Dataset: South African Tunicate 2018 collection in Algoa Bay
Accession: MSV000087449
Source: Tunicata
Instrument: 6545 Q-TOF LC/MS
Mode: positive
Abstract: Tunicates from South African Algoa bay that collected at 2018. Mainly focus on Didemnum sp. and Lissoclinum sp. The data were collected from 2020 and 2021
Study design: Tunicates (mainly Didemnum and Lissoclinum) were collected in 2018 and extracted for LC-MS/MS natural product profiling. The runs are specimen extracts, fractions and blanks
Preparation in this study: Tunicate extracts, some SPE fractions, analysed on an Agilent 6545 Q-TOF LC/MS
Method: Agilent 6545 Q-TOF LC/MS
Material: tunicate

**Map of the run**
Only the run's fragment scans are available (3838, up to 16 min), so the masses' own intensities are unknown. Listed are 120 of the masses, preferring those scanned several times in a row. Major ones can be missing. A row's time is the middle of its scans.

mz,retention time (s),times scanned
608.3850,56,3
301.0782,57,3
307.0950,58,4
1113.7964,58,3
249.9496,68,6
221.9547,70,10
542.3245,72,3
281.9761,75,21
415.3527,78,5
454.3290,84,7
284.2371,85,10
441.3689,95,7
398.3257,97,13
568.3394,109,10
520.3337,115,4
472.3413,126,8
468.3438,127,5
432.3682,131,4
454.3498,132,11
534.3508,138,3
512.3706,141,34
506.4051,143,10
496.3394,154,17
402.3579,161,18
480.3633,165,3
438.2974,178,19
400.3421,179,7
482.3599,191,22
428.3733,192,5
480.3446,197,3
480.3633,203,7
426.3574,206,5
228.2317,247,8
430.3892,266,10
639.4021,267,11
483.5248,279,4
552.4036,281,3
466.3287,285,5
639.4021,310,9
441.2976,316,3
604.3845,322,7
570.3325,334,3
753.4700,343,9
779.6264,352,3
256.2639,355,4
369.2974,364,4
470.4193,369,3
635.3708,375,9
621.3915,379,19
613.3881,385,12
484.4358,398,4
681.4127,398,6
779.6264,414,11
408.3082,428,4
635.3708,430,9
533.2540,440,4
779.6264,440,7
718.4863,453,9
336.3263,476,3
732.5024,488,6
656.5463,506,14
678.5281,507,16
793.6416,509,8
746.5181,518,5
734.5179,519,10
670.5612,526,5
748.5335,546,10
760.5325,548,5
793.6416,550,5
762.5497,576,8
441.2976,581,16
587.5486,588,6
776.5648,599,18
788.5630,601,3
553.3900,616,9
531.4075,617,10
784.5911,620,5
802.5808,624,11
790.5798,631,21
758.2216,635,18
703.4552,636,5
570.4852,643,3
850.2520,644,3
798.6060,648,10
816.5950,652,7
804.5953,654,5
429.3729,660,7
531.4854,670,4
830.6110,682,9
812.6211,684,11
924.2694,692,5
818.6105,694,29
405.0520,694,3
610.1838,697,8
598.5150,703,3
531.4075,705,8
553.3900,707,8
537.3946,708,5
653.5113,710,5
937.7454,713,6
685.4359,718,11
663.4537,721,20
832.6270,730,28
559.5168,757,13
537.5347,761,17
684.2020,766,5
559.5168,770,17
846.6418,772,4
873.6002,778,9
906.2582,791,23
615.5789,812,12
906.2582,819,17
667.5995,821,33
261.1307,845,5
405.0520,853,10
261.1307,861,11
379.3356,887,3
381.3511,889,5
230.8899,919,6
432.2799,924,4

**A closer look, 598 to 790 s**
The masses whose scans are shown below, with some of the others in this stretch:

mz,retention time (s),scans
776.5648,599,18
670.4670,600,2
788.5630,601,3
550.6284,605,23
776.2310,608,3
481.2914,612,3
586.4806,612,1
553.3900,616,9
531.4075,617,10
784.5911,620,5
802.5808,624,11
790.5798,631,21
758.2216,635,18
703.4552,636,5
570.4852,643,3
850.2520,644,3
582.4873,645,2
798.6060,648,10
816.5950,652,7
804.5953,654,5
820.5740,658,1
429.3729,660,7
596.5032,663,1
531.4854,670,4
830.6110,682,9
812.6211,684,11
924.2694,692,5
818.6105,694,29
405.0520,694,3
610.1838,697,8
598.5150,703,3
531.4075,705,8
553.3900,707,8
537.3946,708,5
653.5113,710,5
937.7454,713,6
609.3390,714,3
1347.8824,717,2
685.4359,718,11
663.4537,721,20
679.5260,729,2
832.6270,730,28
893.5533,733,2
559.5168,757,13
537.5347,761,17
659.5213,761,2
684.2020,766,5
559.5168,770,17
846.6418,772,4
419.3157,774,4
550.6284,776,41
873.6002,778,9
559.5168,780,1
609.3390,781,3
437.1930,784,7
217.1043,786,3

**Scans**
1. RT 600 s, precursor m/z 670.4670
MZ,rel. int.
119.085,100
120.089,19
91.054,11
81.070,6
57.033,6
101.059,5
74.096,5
Tentative composition C40H64NO7+. This scan alone may not settle the call. Estimated probability 0.75.
Peaks: 119.085 C9H11+; 101.059 C5H9O2+; 91.054 C7H7+; 81.070 C6H9+; 57.033 C3H5O+

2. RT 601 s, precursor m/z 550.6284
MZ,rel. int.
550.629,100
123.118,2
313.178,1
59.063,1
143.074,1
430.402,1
The ion is C38H80N+.

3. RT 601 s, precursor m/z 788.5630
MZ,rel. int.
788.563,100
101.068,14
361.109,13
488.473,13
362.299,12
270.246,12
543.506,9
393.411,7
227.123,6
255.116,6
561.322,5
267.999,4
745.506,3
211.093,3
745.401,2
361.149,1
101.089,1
Tentative composition C46H79NO7P+. This scan alone may not settle the call. Estimated probability 0.68.
Peaks: 788.563 C46H79NO7P+ (precursor); 745.506 C43H72NO7P+•; 561.322 C31H48NO6P+•; 393.411 C27H53O+; 255.116 C20H15+

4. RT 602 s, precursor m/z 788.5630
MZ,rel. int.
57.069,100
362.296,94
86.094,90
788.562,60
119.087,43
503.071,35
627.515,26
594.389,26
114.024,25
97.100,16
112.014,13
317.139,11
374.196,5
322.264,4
Tentatively the lipid PC O-38:8 (C46H78NO7P, [M+H]+). This scan alone may not settle the call. Estimated probability 0.68.
Peaks: 788.562 C46H79NO7P+ (precursor); 627.515 C44H67O2+; 594.389 C33H57NO6P+; 97.100 C7H13+; 57.069 C4H9+

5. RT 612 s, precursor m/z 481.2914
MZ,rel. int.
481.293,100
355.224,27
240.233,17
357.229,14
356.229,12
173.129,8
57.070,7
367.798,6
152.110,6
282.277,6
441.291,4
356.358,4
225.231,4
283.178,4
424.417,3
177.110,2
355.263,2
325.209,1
The ion is C28H42NaO5+. This scan alone may not settle the call.

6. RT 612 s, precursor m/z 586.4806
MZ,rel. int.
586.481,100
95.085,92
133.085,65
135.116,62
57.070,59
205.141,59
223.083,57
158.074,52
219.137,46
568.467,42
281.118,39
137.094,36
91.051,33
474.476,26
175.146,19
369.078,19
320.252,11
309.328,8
Fragments with one fitting formula: 95.085 C7H11+, 57.070 C4H9+.

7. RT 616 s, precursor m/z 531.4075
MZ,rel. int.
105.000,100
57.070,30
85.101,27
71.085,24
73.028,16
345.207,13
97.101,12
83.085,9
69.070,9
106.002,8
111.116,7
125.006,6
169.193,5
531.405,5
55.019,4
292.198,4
[M+H]+ of C30H58O5S; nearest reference C(CCCCC)CCCCCCOC(=O)CCSCCC(=O)OCCCCCCC(O)CCCCC, or a close isomer. Chain, branch and double-bond positions are not determined. (Organic acids and derivatives / Carboxylic acids and derivatives).
Peaks: 531.405 C30H59O5S+ (precursor); 111.116 C8H15+; 105.000 C3H5O2S+; 97.101 C7H13+; 85.101 C6H13+; 83.085 C6H11+; 73.028 C3H5O2+; 71.085 C5H11+

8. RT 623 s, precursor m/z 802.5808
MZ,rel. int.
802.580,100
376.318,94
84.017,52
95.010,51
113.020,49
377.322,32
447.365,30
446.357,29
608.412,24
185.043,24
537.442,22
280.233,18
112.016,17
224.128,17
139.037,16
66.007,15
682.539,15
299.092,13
No confident match or formula.

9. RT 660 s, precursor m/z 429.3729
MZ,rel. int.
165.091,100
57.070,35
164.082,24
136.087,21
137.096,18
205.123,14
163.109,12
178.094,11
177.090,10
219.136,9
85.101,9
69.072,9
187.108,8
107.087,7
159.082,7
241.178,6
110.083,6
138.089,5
The ion is C29H49O2+. Estimated probability 0.99.
Peaks: 205.123 C13H17O2+; 165.091 C10H13O2+; 137.096 C9H13O+; 136.087 C9H12O+•; 85.101 C6H13+; 57.070 C4H9+

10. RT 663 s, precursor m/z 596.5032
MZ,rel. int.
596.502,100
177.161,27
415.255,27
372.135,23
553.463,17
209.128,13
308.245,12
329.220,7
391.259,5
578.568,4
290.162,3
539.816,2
Tentative composition C37H67NNaO3+. This ion alone may not settle the call.

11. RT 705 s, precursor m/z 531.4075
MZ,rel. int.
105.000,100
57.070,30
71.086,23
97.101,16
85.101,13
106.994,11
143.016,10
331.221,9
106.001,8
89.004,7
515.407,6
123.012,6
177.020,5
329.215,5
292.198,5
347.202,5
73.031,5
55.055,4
Likely CCCCCCCCCCCCOC(=O)CCSCCC(=O)OCCCCCCC(O)CCCCC or a close isomer (C30H58O5S, [M+H]+). Estimated probability 0.82. Class: Carboxylic acids and derivatives.
Peaks: 329.215 C18H33O3S+; 143.016 C6H7O2S+; 105.000 C3H5O2S+; 97.101 C7H13+; 85.101 C6H13+; 71.086 C5H11+; 57.070 C4H9+; 55.055 C4H7+

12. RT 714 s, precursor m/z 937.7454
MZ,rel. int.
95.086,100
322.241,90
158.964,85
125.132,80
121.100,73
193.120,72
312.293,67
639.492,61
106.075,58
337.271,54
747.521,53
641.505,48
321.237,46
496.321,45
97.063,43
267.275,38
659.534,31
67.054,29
Tentative composition C54H101N2O10+. Estimated probability 0.57.
Structure candidates for C54H97NO10 [M+NH4]+, most likely first: CCCCCC=CCCC=CC(O)C(COC1OC(CO)C(O)C(O)C1O)NC(=O)CCCCCCCC=CCCCCCCCCCOC(=O)CCCCCCCC=CCCCCC (4%); CCCCCCC=CCCCCCCCC(=O)OCCCCCC=CC=CCCCCCCCCC(=O)NC(COC1OC(CO)C(O)C(O)C1O)C(O)C=CCCCCCCCCC (3%); CCCCC=CCCCCCCCC(=O)OCCCCCC=CCCCCCCCC(=O)NC(COC1OC(CO)C(O)C(O)C1O)C(O)C=CCCC=CCCCCCCCCCC (3%); not listed (90%)
Peaks: 659.534 C40H71N2O5+; 639.492 C36H67N2O7+; 496.321 C34H42NO2+; 337.271 C16H37N2O5+; 322.241 C22H30N2+•; 321.237 C15H33N2O5+; 125.132 C9H17+; 95.086 C7H11+; 67.054 C5H7+

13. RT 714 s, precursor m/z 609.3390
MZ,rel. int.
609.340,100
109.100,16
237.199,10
Tentative composition C34H50NaO8+. This scan alone may not settle the call. Estimated probability 0.71.

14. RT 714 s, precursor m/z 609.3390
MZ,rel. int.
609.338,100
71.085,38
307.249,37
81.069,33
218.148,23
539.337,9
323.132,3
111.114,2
[M+Na]+ of C34H50O8; best candidate, uncertain: Cc1cc(CCC(=O)OCCOCCOCCOC(=O)CCc2cc(C)c(O)c(C(C)(C)C)c2)cc(C(C)(C)C)c1O. Estimated probability 0.65. Class: Benzene and substituted derivatives. This ion alone may not settle the call.
Peaks: 609.338 C34H50NaO8+ (precursor); 307.249 C16H35O5+; 81.069 C6H9+; 71.085 C5H11+

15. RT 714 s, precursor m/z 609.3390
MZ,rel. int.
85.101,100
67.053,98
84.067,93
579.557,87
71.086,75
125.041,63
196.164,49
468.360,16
Tentative composition C34H50NaO8+. This scan alone may not settle the call.

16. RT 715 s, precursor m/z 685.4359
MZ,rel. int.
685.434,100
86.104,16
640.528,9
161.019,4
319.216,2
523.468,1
The ion is C42H63NaO4P+. This ion alone may not settle the call.

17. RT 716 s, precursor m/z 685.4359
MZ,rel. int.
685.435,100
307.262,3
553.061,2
The ion is C42H63NaO4P+. This ion alone may not settle the call.

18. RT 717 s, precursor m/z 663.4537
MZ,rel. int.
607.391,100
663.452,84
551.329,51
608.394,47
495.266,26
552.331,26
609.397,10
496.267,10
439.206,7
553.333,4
Ion C42H64O4P+, likely [M+H]+ of C42H63O4P; structure open. This scan alone may not settle the call. Estimated probability 0.74.
Peaks: 663.452 C42H64O4P+ (precursor); 607.391 C38H56O4P+ (loss of C4H8); 551.329 C34H48O4P+; 495.266 C30H40O4P+

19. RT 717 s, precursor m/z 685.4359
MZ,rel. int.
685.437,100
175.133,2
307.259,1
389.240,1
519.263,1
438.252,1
Appears at about the same time as scan 18, and the two masses fit one molecule, C42H63O4P, as [M+H]+ there and [M+Na]+ here. So this ion is probably C42H63NaO4P+.

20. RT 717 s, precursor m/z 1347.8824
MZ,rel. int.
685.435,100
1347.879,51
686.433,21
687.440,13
Comes out with scan 18, and the two masses fit one molecule, C42H63O4P, as [M+H]+ there and [2M+Na]+ here. So this ion is probably C84H126NaO8P2+.

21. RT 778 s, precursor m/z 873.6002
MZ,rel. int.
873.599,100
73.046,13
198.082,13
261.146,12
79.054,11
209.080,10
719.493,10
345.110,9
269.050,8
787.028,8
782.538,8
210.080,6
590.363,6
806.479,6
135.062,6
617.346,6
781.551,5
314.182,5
Precursor loses C3H9NO2 to 782.538. Fragments with one fitting formula: 79.054 C6H7+.

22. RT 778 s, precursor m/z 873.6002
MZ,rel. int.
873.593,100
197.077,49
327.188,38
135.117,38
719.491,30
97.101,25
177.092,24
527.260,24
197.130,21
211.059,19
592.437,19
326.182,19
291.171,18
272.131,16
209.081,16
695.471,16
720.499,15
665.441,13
Fragments with one fitting formula: 135.117 C10H15+, 97.101 C7H13+.

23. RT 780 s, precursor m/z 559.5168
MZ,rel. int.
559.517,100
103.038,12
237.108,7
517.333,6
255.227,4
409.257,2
Tentative composition C34H68N2NaO2+. This ion alone may not settle the call.

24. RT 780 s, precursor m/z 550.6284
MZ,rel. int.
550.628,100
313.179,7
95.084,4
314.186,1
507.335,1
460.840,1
Tentative composition C38H80N+.

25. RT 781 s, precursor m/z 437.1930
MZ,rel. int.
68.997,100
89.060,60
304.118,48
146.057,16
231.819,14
Tentative composition C24H30NaO6+. This scan alone may not settle the call. Estimated probability 0.72.
Peaks: 68.997 C3HO2+

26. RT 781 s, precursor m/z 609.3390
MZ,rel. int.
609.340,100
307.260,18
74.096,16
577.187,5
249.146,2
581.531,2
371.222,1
Tentative composition C34H50NaO8+. This scan alone may not settle the call.

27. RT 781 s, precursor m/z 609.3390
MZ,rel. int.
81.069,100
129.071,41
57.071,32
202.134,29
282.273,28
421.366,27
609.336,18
Tentative composition C34H50NaO8+. This scan alone may not settle the call.

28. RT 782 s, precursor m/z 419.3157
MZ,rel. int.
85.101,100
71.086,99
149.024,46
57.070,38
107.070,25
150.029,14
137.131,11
Fragments with one fitting formula: 107.070 C4H11O3+, 85.101 C6H13+, 71.086 C5H11+, 57.070 C4H9+.

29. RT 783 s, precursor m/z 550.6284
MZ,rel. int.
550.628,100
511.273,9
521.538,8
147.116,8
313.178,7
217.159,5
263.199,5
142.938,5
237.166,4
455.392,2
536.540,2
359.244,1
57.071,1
Tentative composition C38H80N+.

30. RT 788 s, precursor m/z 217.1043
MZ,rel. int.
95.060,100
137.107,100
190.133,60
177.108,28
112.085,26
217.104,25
Fragments with one fitting formula: 137.107 C8H13N2+, 95.060 C5H7N2+.

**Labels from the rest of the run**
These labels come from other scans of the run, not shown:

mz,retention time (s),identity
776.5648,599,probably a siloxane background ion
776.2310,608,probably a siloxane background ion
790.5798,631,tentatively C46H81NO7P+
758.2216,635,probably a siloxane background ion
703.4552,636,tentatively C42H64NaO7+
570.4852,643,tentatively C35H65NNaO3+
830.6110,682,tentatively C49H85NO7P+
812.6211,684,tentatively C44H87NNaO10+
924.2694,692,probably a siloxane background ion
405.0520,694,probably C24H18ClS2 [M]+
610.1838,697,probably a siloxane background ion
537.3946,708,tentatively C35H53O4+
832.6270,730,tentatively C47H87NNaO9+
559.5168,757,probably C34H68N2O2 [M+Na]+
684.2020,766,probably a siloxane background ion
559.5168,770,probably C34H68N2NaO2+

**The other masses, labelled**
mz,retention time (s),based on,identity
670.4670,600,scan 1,tentatively C40H64NO7+
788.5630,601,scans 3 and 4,"tentatively PC O-38:8, C46H78NO7P [M+H]+"
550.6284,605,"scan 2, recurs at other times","probably C38H80N+ (perhaps background, or a peak's tail)"
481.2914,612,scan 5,probably C28H42NaO5+
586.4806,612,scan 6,unknown
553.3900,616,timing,"probably [M+Na]+ of the molecule that gives 531.4075 (tentatively CCCCCCCCCCCCOC(=O)CCSCCC(=O)OCCCCCCC(O)CCCCC or an isomer), usually a lab contaminant"
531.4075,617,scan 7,"tentatively CCCCCCCCCCCCOC(=O)CCSCCC(=O)OCCCCCCC(O)CCCCC or an isomer, C30H58O5S [M+H]+, usually a lab contaminant"
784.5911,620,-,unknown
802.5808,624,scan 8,unknown
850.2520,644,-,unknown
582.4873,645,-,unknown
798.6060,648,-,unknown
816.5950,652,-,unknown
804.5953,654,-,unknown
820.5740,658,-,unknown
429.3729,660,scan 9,C29H49O2+
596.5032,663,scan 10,tentatively C37H67NNaO3+
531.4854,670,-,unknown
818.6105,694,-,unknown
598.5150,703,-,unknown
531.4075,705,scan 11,"likely CCCCCCCCCCCCOC(=O)CCSCCC(=O)OCCCCCCC(O)CCCCC or an isomer, C30H58O5S [M+H]+, usually a lab contaminant"
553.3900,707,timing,"probably [M+Na]+ of the molecule that gives 531.4075 (likely CCCCCCCCCCCCOC(=O)CCSCCC(=O)OCCCCCCC(O)CCCCC or an isomer), usually a lab contaminant"
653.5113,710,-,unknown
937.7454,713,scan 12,tentatively C54H101N2O10+
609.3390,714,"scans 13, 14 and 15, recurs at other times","tentatively Cc1cc(CCC(=O)OCCOCCOCCOC(=O)CCc2cc(C)c(O)c(C(C)(C)C)c2)cc(C(C)(C)C)c1O, C34H50O8 [M+Na]+, usually a lab contaminant (perhaps background, or a peak's tail)"
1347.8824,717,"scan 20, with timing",probably [2M+Na]+ of the molecule that gives 663.4537 (C42H63O4P)
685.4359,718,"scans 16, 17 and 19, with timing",probably [M+Na]+ of the molecule that gives 663.4537 (C42H63O4P)
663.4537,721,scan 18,probably C42H63O4P [M+H]+
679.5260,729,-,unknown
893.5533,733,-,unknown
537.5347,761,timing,probably [M+H]+ of the molecule that gives 559.5168 (C34H68N2O2)
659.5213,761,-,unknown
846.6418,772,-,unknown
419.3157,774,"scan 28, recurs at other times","unknown (perhaps background, or a peak's tail)"
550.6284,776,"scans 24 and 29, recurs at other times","tentatively C38H80N+ (perhaps background, or a peak's tail)"
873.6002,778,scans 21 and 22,unknown
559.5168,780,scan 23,tentatively C34H68N2NaO2+
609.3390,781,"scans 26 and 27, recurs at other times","tentatively C34H50NaO8+ (perhaps background, or a peak's tail)"
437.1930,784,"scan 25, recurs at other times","tentatively C24H30NaO6+ (perhaps background, or a peak's tail)"
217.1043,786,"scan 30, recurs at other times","unknown (perhaps background, or a peak's tail)"

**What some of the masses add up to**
- At 617 s, 2 masses probably come from one molecule, tentatively CCCCCCCCCCCCOC(=O)CCSCCC(=O)OCCCCCCC(O)CCCCC or an isomer (C30H58O5S), usually a lab contaminant: 531.4075 [M+H]+ and 553.3900 [M+Na]+.
- At 705 s, 2 masses probably come from one molecule, likely CCCCCCCCCCCCOC(=O)CCSCCC(=O)OCCCCCCC(O)CCCCC or an isomer (C30H58O5S), usually a lab contaminant: 531.4075 [M+H]+ and 553.3900 [M+Na]+.
- At 721 s, 3 masses probably come from one molecule, C42H63O4P: 663.4537 [M+H]+, 685.4359 [M+Na]+ and 1347.8824 [2M+Na]+.
- At 757 s, 2 masses probably come from one molecule, C34H68N2O2: 559.5168 [M+Na]+ and 537.5347 [M+H]+.